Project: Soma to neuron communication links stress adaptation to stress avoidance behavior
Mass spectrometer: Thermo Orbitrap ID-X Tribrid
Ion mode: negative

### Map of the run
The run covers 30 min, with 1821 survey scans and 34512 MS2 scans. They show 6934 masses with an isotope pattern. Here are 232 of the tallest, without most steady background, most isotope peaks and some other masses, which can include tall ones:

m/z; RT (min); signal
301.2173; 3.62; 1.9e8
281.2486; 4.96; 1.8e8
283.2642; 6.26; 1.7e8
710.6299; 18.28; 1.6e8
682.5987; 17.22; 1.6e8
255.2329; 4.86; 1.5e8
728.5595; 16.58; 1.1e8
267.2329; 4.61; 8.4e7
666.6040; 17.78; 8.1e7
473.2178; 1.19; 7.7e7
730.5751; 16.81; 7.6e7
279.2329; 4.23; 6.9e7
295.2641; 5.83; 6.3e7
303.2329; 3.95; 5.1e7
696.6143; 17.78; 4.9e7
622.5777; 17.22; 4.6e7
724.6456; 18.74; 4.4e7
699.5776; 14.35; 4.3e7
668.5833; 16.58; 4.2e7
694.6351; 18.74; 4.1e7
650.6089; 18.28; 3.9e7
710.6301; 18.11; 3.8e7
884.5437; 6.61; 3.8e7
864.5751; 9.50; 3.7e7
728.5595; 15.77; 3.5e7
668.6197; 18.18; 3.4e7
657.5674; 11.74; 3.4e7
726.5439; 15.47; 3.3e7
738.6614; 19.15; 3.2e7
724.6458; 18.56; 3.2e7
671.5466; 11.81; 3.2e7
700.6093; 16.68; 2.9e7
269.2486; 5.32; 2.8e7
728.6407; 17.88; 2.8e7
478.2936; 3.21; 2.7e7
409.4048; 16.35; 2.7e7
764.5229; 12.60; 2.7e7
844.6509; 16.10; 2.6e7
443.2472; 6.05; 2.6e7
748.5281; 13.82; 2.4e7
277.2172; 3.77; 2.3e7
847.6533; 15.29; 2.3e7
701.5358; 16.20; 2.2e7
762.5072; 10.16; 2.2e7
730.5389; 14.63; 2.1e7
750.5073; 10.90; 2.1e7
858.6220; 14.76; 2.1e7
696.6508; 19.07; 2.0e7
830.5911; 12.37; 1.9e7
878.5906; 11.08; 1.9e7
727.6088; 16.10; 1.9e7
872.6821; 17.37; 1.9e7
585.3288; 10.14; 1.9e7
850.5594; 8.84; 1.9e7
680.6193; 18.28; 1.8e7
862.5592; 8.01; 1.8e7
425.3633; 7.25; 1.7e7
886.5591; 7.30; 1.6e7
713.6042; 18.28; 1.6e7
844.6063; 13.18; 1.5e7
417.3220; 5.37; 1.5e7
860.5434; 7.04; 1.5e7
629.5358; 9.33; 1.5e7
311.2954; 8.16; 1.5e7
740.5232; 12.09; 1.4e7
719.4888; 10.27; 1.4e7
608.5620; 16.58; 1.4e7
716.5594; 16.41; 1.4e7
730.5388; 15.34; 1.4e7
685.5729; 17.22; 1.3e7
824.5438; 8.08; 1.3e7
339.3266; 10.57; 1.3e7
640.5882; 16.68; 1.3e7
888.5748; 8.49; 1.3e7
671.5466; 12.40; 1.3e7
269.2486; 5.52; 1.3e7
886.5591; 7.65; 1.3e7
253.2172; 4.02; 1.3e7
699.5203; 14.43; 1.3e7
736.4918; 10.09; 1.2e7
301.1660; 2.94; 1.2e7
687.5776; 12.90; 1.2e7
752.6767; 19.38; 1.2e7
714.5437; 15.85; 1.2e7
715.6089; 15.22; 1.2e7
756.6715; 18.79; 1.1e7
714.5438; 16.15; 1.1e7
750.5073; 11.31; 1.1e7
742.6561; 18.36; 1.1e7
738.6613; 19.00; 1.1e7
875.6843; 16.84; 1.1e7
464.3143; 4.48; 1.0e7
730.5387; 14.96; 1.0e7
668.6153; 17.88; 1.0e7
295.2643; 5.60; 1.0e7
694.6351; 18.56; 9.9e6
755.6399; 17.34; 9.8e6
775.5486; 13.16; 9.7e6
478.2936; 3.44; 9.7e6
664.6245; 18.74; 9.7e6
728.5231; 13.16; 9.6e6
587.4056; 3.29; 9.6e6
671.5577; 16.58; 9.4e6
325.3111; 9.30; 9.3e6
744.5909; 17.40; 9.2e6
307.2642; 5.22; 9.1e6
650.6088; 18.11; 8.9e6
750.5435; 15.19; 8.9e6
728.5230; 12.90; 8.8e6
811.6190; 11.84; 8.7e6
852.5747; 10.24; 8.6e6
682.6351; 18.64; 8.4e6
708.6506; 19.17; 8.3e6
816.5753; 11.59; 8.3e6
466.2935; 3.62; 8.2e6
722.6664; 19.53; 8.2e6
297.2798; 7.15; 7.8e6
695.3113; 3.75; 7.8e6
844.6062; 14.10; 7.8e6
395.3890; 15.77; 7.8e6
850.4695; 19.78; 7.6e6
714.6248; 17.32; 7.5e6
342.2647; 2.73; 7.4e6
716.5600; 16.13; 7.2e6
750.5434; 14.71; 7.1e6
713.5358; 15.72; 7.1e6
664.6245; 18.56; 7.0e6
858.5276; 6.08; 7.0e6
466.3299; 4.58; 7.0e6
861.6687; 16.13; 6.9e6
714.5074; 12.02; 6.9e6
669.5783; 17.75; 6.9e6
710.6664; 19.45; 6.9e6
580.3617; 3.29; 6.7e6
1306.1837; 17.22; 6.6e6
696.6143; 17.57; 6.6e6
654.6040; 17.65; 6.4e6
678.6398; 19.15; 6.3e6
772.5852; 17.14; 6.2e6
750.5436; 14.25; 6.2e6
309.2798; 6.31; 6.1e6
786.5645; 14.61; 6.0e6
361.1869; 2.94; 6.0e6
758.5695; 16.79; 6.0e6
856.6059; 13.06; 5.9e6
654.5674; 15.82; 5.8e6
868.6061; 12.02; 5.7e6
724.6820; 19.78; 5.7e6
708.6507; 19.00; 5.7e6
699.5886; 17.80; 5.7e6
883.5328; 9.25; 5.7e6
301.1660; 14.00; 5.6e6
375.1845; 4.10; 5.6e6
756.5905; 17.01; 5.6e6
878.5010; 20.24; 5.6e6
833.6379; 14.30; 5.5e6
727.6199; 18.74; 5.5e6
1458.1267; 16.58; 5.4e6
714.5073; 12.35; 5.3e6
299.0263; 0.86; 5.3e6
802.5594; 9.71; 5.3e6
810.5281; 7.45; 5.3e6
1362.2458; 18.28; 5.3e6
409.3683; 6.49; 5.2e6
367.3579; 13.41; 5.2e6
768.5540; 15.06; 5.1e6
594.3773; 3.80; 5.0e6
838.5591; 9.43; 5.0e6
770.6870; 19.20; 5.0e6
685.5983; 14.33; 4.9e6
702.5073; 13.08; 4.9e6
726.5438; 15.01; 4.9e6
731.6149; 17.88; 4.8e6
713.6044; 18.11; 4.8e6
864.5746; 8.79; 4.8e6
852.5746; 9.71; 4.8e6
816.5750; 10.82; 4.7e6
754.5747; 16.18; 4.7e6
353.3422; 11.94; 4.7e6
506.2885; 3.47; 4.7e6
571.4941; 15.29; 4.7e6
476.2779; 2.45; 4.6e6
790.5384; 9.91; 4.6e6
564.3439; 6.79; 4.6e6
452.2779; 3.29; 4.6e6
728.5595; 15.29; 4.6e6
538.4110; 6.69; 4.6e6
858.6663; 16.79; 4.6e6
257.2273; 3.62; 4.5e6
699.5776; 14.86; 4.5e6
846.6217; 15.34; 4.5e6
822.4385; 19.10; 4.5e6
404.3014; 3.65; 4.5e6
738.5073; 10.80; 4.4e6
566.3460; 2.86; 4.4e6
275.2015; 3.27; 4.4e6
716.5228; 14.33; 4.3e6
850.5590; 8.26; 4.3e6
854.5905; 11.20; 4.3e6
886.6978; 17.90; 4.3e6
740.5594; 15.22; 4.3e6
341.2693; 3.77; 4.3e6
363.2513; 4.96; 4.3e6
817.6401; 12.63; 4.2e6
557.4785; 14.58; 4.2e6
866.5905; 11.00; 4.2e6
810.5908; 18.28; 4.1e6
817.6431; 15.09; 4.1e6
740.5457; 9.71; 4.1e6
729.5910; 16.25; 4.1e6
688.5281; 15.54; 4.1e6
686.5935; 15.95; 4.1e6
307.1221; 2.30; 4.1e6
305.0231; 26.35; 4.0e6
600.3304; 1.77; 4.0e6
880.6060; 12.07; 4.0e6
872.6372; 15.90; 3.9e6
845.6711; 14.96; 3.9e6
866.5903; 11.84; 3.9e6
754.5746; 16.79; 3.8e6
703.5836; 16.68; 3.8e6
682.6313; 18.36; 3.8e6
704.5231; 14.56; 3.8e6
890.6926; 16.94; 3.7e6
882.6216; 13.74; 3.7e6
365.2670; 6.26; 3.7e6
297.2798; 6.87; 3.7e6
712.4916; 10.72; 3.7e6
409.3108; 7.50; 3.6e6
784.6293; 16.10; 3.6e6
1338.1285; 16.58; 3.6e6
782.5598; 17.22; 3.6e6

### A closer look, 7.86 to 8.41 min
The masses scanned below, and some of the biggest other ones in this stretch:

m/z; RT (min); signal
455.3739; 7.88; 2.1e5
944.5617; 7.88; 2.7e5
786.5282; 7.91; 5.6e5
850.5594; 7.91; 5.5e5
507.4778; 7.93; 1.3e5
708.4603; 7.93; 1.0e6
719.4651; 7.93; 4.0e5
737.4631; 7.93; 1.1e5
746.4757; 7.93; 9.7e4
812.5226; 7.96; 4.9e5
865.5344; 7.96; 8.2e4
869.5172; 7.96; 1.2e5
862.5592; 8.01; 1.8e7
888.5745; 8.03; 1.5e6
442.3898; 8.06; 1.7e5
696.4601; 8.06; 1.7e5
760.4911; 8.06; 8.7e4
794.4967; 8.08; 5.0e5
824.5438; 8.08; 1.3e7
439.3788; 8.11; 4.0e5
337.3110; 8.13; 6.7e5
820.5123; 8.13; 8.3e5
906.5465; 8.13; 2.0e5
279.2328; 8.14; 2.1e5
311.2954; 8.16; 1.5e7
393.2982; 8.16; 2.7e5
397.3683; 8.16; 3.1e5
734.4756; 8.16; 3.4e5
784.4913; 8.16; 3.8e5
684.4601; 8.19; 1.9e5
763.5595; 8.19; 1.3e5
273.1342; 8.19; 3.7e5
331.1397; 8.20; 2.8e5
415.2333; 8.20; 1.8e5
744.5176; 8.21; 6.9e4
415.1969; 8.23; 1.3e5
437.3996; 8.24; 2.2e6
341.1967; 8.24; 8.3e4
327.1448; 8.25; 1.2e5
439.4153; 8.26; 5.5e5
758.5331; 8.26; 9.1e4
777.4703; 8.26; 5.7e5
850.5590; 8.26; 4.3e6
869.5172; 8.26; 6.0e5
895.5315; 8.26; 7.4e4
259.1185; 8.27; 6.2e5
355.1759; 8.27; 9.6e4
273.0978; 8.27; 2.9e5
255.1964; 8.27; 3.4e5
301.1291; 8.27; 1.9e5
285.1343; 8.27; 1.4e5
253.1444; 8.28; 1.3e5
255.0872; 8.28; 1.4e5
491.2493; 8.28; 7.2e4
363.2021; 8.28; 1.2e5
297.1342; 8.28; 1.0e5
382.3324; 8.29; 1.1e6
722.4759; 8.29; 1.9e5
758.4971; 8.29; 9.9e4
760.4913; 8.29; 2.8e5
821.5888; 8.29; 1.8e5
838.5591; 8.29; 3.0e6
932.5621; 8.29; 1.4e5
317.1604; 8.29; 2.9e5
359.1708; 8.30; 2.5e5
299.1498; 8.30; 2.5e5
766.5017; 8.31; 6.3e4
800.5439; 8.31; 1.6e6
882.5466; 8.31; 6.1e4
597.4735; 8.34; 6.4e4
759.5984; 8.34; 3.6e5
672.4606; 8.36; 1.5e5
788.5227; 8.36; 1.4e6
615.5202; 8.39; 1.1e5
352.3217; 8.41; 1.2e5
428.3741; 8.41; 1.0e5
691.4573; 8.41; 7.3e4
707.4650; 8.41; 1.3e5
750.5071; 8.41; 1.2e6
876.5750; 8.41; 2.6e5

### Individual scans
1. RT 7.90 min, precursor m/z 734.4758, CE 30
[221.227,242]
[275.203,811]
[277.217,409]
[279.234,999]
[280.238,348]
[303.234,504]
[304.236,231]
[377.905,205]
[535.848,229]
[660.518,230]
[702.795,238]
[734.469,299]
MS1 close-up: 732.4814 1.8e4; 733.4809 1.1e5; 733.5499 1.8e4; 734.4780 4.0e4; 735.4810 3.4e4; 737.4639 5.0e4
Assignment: C41H69NO8P-; most likely C41H70NO8P as [M-H]-. No structure assigned. Class: Glycerophospholipids.
Annotated peaks:
- m/z 221.227 C16H29-
- m/z 275.203 C18H27O2-
- m/z 277.217 C18H29O2-
- m/z 279.234 C18H31O2-
- m/z 734.469 C41H69NO8P- precursor

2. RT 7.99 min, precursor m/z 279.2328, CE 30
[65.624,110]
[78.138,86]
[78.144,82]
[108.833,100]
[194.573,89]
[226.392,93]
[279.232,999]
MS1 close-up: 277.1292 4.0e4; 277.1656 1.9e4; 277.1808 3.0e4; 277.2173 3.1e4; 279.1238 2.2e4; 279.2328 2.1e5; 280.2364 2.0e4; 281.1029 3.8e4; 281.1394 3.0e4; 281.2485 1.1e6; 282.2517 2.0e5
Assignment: The ion is C18H31O2-. May be an in-source fragment.

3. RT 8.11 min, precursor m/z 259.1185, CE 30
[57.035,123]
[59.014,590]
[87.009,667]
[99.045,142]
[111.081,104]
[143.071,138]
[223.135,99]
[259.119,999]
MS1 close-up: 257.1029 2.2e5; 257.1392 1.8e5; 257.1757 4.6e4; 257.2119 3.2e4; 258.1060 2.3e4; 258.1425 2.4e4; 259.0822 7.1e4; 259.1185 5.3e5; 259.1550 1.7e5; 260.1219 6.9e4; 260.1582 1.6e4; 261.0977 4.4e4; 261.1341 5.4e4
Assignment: The ion is C12H19O6-.
Annotated peaks:
- m/z 57.035 C3H5O-
- m/z 59.014 C2H3O2-
- m/z 87.009 C3H3O3-
- m/z 99.045 C5H7O2-
- m/z 111.081 C7H11O-
- m/z 143.071 C7H11O3-
- m/z 259.119 C12H19O6- precursor

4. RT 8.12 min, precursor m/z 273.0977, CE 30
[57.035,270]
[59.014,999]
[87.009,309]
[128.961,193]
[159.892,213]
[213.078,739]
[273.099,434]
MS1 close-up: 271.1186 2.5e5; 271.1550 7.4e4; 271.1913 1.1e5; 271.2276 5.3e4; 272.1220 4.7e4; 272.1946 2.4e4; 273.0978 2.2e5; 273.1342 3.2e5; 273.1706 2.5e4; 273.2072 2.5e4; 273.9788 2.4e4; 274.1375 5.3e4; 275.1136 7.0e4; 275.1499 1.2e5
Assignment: The ion is C12H17O7-.
Annotated peaks:
- m/z 57.035 C3H5O-
- m/z 59.014 C2H3O2-
- m/z 87.009 C3H3O3-
- m/z 273.099 C12H17O7- precursor

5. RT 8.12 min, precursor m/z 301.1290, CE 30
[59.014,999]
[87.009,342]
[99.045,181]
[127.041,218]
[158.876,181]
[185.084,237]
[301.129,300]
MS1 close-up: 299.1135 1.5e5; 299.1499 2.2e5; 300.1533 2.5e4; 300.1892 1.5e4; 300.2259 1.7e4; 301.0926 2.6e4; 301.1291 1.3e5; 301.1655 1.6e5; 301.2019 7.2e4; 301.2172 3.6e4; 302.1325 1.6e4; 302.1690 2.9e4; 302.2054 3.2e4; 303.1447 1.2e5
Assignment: The ion is C14H21O7-.
Annotated peaks:
- m/z 59.014 C2H3O2-
- m/z 87.009 C3H3O3-
- m/z 99.045 C5H7O2-
- m/z 301.129 C14H21O7- precursor

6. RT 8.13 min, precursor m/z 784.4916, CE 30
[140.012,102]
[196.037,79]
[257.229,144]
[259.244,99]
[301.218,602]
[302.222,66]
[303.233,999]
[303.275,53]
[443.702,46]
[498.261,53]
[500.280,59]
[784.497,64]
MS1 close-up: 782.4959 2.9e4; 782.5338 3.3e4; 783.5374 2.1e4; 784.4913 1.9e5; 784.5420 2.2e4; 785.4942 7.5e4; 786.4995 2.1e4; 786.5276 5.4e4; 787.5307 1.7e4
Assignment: PE 20:4_20:5, C45H72NO8P, [M-H]-; phosphatidylethanolamine by its class-specific fragments. Double-bond positions are not determined.
Annotated peaks:
- m/z 140.012 C2H7NO4P-
- m/z 259.244 C19H31-
- m/z 301.218 C20H29O2-
- m/z 303.233 C20H31O2-
- m/z 498.261 C25H41NO7P-
- m/z 784.497 C45H71NO8P- precursor

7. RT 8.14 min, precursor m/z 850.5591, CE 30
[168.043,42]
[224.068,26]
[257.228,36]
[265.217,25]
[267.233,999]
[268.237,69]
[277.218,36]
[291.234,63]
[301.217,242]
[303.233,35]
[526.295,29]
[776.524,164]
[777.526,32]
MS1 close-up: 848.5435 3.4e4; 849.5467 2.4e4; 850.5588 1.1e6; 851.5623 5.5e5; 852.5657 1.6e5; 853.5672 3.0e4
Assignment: The fragments point to phosphatidylcholine: PC 17:1_20:5, C45H78NO8P, [M+CH3COO]-. Double-bond positions are not determined.
Annotated peaks:
- m/z 168.043 C4H11NO4P-
- m/z 267.233 C17H31O2-
- m/z 291.234 C19H31O2-
- m/z 301.217 C20H29O2-
- m/z 776.524 C44H75NO8P- (loss of C3H6O2)

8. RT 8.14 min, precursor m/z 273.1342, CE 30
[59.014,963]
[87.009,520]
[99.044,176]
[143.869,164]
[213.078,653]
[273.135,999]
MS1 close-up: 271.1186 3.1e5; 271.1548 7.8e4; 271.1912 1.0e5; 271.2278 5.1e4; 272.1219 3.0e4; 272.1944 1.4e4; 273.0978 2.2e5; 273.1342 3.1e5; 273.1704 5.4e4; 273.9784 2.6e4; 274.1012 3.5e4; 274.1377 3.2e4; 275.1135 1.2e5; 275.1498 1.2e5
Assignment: The ion is C13H21O6-.
Annotated peaks:
- m/z 59.014 C2H3O2-
- m/z 87.009 C3H3O3-
- m/z 99.044 C5H7O2-
- m/z 273.135 C13H21O6- precursor

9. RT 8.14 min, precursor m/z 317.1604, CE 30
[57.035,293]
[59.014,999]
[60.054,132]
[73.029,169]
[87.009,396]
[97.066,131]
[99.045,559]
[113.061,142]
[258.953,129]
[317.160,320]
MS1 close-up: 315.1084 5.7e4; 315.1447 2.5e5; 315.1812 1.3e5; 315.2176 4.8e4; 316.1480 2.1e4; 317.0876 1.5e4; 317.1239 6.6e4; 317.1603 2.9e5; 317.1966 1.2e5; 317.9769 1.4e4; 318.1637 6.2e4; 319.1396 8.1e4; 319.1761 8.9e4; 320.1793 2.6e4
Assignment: The ion is C15H25O7-.
Annotated peaks:
- m/z 57.035 C3H5O-
- m/z 59.014 C2H3O2-
- m/z 73.029 C3H5O2-
- m/z 87.009 C3H3O3-
- m/z 97.066 C6H9O-
- m/z 99.045 C5H7O2-
- m/z 113.061 C6H9O2-
- m/z 317.160 C15H25O7- precursor

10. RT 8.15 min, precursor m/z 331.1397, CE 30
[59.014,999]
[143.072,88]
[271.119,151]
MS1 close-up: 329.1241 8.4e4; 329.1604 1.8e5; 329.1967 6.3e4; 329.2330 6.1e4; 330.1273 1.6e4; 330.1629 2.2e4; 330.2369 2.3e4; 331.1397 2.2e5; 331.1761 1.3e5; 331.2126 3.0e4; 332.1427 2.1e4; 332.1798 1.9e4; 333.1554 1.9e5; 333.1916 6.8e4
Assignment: The ion is C15H23O8-.
Annotated peaks:
- m/z 59.014 C2H3O2-
- m/z 143.072 C7H11O3-
- m/z 271.119 C13H19O6- (loss of C2H4O2)

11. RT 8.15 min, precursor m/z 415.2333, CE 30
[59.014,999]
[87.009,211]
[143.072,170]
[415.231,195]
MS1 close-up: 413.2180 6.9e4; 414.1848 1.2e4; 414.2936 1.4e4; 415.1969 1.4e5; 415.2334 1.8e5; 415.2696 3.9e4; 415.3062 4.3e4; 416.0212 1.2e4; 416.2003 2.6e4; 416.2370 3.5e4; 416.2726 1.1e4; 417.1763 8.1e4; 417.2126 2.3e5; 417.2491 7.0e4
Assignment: The ion is C21H35O8-.
Annotated peaks:
- m/z 59.014 C2H3O2-
- m/z 87.009 C3H3O3-
- m/z 143.072 C7H11O3-
- m/z 415.231 C21H35O8- precursor

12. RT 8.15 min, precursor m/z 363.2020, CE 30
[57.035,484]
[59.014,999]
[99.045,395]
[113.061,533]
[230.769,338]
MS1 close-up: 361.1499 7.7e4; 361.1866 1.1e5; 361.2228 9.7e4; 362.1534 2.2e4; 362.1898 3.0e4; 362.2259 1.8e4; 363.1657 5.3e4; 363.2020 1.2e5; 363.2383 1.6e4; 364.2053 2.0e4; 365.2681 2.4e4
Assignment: The ion is C17H31O8-.
Annotated peaks:
- m/z 57.035 C3H5O-
- m/z 59.014 C2H3O2-
- m/z 99.045 C5H7O2-
- m/z 113.061 C6H9O2-

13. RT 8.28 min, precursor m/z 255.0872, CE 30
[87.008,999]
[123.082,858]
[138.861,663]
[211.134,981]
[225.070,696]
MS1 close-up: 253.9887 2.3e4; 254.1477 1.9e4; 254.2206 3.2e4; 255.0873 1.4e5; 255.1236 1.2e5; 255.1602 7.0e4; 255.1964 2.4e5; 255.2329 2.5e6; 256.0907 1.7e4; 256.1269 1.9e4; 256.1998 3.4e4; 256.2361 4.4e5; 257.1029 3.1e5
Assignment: The ion is C12H15O6-. The spectrum may be mixed.

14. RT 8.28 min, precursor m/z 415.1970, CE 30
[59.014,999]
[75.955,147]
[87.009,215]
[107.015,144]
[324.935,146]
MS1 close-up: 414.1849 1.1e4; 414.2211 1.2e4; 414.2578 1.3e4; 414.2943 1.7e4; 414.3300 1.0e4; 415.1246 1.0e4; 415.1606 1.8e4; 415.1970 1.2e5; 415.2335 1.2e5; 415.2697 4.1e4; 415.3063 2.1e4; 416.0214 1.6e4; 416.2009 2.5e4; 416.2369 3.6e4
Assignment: Ion formula probably C20H31O9-. The spectrum may be mixed.
Annotated peaks:
- m/z 59.014 C2H3O2-
- m/z 87.009 C3H3O3-

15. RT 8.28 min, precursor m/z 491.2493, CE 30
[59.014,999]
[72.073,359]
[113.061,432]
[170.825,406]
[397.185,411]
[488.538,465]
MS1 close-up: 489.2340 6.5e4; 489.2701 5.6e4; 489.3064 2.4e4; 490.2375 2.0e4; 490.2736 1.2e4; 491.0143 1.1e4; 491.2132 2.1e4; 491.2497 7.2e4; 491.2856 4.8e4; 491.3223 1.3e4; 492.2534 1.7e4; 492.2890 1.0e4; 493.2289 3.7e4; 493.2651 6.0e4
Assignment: Ion formula probably C23H39O11-. A better scan would help confirm this. The spectrum may be mixed.

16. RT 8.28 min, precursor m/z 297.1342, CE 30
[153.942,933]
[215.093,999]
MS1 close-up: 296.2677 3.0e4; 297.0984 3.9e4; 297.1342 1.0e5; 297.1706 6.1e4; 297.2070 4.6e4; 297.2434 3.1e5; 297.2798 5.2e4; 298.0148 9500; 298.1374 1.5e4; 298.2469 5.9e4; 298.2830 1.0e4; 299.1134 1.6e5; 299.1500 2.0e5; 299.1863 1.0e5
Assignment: The ion is C15H21O6-. A better scan would help confirm this. The spectrum may be mixed.
Annotated peaks:
- m/z 215.093 C10H15O5- (loss of C5H6O)

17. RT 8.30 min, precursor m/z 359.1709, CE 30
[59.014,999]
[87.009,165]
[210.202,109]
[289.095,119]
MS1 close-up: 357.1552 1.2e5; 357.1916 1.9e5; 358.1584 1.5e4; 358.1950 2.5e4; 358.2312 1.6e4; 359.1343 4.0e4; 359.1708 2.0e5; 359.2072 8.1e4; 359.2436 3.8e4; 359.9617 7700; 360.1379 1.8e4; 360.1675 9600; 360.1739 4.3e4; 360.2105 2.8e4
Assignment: Ion formula probably C17H27O8-.
Annotated peaks:
- m/z 59.014 C2H3O2-
- m/z 87.009 C3H3O3-

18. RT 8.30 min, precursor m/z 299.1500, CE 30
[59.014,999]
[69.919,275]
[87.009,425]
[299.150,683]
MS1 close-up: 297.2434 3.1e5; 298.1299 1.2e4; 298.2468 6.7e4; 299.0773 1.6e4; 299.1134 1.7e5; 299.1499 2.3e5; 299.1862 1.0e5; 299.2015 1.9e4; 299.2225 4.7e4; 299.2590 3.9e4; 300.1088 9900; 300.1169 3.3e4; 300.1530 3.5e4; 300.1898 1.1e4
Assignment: Ion formula probably C15H23O6-. The spectrum may be mixed.
Annotated peaks:
- m/z 59.014 C2H3O2-
- m/z 87.009 C3H3O3-
- m/z 299.150 C15H23O6- precursor

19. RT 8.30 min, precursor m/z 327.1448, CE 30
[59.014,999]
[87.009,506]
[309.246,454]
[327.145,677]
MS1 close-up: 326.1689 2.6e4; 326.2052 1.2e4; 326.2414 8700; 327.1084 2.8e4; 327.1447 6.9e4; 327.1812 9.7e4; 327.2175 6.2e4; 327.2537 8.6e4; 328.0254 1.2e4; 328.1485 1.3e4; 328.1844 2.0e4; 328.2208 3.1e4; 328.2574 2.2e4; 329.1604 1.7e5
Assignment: Ion formula probably C16H23O7-. A better scan would help confirm this. The spectrum may be mixed.
Annotated peaks:
- m/z 59.014 C2H3O2-
- m/z 87.009 C3H3O3-
- m/z 327.145 C16H23O7- precursor

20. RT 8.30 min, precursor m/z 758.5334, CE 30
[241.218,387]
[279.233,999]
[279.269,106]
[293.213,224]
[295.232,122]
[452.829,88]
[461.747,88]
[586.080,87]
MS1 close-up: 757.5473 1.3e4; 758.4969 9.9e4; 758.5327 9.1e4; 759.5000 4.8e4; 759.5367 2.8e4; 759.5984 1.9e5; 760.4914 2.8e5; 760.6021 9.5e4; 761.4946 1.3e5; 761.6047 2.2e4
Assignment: C41H77NO9P-; most likely C41H78NO9P as [M-H]-. No structure assigned. Class: Glycerophospholipids. The spectrum may be mixed.
Annotated peaks:
- m/z 279.233 C18H31O2-
- m/z 279.269 C19H35O-
- m/z 293.213 C18H29O3-

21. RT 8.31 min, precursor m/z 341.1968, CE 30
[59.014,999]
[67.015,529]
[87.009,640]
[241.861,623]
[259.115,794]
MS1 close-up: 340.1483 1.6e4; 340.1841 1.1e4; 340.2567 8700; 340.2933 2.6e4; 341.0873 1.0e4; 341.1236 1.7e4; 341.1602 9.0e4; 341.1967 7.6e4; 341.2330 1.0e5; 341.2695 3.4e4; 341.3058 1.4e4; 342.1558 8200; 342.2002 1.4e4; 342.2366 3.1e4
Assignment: Ion formula probably C18H29O6-. The spectrum may be mixed.

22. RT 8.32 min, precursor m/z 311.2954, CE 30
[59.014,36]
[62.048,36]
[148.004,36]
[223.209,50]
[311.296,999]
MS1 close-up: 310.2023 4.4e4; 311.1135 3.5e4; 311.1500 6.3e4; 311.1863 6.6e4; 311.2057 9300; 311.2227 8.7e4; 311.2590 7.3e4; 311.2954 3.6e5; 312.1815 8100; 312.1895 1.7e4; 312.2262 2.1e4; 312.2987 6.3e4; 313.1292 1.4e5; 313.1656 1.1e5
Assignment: Ion formula probably C20H39O2-. A better scan would help confirm this.

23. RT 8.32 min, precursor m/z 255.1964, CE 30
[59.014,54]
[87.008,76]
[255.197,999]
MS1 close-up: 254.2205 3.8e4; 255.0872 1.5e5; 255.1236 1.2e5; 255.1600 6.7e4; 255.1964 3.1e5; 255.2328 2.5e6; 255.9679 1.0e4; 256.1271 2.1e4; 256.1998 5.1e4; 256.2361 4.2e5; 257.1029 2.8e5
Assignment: The ion is C15H27O3-. A better scan would help confirm this. The spectrum may be mixed.
Annotated peaks:
- m/z 59.014 C2H3O2-
- m/z 87.008 C3H3O3-
- m/z 255.197 C15H27O3- precursor

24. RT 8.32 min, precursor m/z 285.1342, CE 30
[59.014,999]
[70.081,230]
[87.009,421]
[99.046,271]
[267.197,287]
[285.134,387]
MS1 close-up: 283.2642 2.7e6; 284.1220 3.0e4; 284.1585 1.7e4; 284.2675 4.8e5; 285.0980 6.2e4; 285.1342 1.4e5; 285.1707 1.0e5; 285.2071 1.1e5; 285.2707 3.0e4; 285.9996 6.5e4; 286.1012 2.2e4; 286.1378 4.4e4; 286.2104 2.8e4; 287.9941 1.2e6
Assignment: Ion formula probably C14H21O6-. The spectrum may be mixed.
Annotated peaks:
- m/z 59.014 C2H3O2-
- m/z 87.009 C3H3O3-
- m/z 99.046 C5H7O2-
- m/z 285.134 C14H21O6- precursor

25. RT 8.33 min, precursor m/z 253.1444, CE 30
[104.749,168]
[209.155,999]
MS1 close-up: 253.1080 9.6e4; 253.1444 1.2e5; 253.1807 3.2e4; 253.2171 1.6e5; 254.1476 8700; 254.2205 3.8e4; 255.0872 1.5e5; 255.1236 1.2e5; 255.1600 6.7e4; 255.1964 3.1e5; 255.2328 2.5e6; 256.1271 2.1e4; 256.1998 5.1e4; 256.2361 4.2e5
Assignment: C14H21O4-; most likely C14H22O4 as [M-H]-. No structure assigned. A better scan would help confirm this. The spectrum may be mixed.
Annotated peaks:
- m/z 209.155 C13H21O2- (loss of CO2)
Structure candidates for C14H22O4 [M-H]-, most likely first:
- C=C1C(=O)OC(CCCCCCCC)C1C(=O)O, p=0.23
- 4-methyl-2-octyl-5-oxo-2H-furan-3-carboxylic acid, CCCCCCCCC1OC(=O)C(C)=C1C(=O)O, p=0.04
- other, p=0.73

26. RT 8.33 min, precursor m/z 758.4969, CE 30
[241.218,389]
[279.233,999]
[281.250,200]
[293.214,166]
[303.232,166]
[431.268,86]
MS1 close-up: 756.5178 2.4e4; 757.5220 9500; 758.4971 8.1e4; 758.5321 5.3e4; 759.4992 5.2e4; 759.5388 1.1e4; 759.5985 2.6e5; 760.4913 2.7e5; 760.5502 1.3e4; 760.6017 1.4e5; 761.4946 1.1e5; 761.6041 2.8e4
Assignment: Ion formula probably C40H73NO10P-.
Annotated peaks:
- m/z 241.218 C15H29O2-
- m/z 279.233 C18H31O2-
- m/z 303.232 C20H31O2-

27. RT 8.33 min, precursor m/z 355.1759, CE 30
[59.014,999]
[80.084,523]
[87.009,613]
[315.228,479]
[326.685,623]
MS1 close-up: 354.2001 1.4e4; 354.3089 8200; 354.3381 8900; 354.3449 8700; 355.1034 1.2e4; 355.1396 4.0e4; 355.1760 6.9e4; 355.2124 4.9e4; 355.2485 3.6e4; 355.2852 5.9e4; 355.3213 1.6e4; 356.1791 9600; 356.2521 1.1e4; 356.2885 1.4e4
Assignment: Ion formula probably C18H27O7-. A better scan would help confirm this. The spectrum may be mixed.

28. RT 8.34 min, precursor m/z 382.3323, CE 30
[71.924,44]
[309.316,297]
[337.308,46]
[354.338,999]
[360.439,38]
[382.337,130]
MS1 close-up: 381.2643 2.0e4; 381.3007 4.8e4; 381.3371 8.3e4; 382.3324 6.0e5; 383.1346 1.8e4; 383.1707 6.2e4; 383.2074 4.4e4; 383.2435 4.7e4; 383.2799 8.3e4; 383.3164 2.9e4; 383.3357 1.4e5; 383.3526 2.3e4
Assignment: C23H44NO3-; most likely C23H45NO3 as [M-H]-. No structure assigned.
Annotated peaks:
- m/z 309.316 C21H41O- (loss of C2H3NO2)
- m/z 354.338 C22H44NO2- (loss of CO)
- m/z 382.337 C23H44NO3- precursor

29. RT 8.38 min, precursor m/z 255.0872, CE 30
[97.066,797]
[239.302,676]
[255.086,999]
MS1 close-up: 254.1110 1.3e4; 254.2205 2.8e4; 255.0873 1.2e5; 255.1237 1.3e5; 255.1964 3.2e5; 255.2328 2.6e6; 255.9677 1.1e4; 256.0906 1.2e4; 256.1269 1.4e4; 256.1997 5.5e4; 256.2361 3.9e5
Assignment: The ion is C12H15O6-. A better scan would help confirm this. The spectrum may be mixed.
Annotated peaks:
- m/z 97.066 C6H9O-
- m/z 255.086 C12H15O6- precursor

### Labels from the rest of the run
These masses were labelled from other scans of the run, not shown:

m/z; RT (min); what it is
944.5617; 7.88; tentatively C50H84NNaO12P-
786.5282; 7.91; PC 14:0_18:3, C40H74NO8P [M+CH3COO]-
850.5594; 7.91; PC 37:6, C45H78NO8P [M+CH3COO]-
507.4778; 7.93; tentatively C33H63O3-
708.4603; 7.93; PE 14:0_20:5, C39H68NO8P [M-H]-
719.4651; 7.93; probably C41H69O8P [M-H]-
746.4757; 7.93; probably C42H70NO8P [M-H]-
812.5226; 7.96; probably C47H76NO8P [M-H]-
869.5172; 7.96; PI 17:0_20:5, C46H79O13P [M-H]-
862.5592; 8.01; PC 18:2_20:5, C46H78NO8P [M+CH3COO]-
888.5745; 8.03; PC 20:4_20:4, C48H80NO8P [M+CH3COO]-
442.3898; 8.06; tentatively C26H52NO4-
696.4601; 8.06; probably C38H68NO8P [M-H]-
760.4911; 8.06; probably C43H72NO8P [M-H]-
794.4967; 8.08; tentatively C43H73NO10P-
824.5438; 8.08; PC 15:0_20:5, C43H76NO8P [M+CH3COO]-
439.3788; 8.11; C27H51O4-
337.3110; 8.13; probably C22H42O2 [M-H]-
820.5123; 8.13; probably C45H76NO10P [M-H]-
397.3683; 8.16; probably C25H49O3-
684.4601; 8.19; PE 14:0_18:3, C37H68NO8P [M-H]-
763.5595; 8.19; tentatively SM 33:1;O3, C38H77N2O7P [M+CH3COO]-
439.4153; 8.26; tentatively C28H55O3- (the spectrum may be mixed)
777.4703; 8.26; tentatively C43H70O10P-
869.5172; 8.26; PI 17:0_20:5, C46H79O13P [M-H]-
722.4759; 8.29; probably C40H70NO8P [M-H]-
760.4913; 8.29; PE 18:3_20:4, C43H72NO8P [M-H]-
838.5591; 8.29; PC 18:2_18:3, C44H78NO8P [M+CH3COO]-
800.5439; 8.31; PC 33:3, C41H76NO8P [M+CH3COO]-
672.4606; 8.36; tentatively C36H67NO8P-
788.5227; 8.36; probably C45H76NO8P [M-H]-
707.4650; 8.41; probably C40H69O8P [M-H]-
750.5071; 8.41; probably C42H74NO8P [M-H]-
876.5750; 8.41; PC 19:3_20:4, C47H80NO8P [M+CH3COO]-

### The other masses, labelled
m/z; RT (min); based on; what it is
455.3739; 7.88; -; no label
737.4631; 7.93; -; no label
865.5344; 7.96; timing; probably [M+NO3]- of the molecule that gives 862.5592 (PC 18:2_20:5)
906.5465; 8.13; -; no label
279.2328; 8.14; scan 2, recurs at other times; probably C18H31O2- (perhaps background, or a peak's tail)
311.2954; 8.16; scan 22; tentatively C20H39O2-
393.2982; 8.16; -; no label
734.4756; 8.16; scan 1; probably C41H70NO8P [M-H]-
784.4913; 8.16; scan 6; PE 20:4_20:5, C45H72NO8P [M-H]-
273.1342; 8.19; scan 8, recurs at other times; C13H21O6- (perhaps background, or a peak's tail)
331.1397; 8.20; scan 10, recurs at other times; C15H23O8- (perhaps background, or a peak's tail)
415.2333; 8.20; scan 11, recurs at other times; C21H35O8- (perhaps background, or a peak's tail)
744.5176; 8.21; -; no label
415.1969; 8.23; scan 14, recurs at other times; tentatively C20H31O9- (the spectrum may be mixed) (perhaps background, or a peak's tail)
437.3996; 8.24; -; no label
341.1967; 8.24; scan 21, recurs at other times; tentatively C18H29O6- (the spectrum may be mixed) (perhaps background, or a peak's tail)
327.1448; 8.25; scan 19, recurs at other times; tentatively C16H23O7- (the spectrum may be mixed) (perhaps background, or a peak's tail)
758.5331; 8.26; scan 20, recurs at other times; probably C41H78NO9P [M-H]- (the spectrum may be mixed) (perhaps background, or a peak's tail)
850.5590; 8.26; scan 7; PC 17:1_20:5, C45H78NO8P [M+CH3COO]-
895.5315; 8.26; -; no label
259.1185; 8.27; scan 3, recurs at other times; C12H19O6- (perhaps background, or a peak's tail)
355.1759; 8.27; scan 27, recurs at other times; tentatively C18H27O7- (the spectrum may be mixed) (perhaps background, or a peak's tail)
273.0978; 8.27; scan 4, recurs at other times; C12H17O7- (perhaps background, or a peak's tail)
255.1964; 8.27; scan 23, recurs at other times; probably C15H27O3- (the spectrum may be mixed) (perhaps background, or a peak's tail)
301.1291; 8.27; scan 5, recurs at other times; C14H21O7- (perhaps background, or a peak's tail)
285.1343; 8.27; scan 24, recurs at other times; tentatively C14H21O6- (the spectrum may be mixed) (perhaps background, or a peak's tail)
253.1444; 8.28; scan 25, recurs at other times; probably C14H22O4 [M-H]- (the spectrum may be mixed) (perhaps background, or a peak's tail)
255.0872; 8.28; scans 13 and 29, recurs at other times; probably C12H15O6- (the spectrum may be mixed) (perhaps background, or a peak's tail)
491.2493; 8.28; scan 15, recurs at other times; tentatively C23H39O11- (the spectrum may be mixed) (perhaps background, or a peak's tail)
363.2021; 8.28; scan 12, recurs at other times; C17H31O8- (perhaps background, or a peak's tail)
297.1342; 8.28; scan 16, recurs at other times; probably C15H21O6- (the spectrum may be mixed) (perhaps background, or a peak's tail)
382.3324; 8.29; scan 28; probably C23H45NO3 [M-H]-
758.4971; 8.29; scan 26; tentatively C40H73NO10P-
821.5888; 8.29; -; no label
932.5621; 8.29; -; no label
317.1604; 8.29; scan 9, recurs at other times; C15H25O7- (perhaps background, or a peak's tail)
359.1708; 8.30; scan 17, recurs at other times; tentatively C17H27O8- (perhaps background, or a peak's tail)
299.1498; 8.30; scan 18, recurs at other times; tentatively C15H23O6- (the spectrum may be mixed) (perhaps background, or a peak's tail)
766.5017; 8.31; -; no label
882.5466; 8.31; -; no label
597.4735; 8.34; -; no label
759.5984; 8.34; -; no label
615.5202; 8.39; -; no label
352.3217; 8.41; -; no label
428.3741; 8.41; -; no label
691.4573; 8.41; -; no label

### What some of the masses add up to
- At 8.01 min, 2 masses probably come from one molecule, PC 18:2_20:5 (C46H78NO8P): 862.5592 [M+CH3COO]- and 865.5344 [M+NO3]-.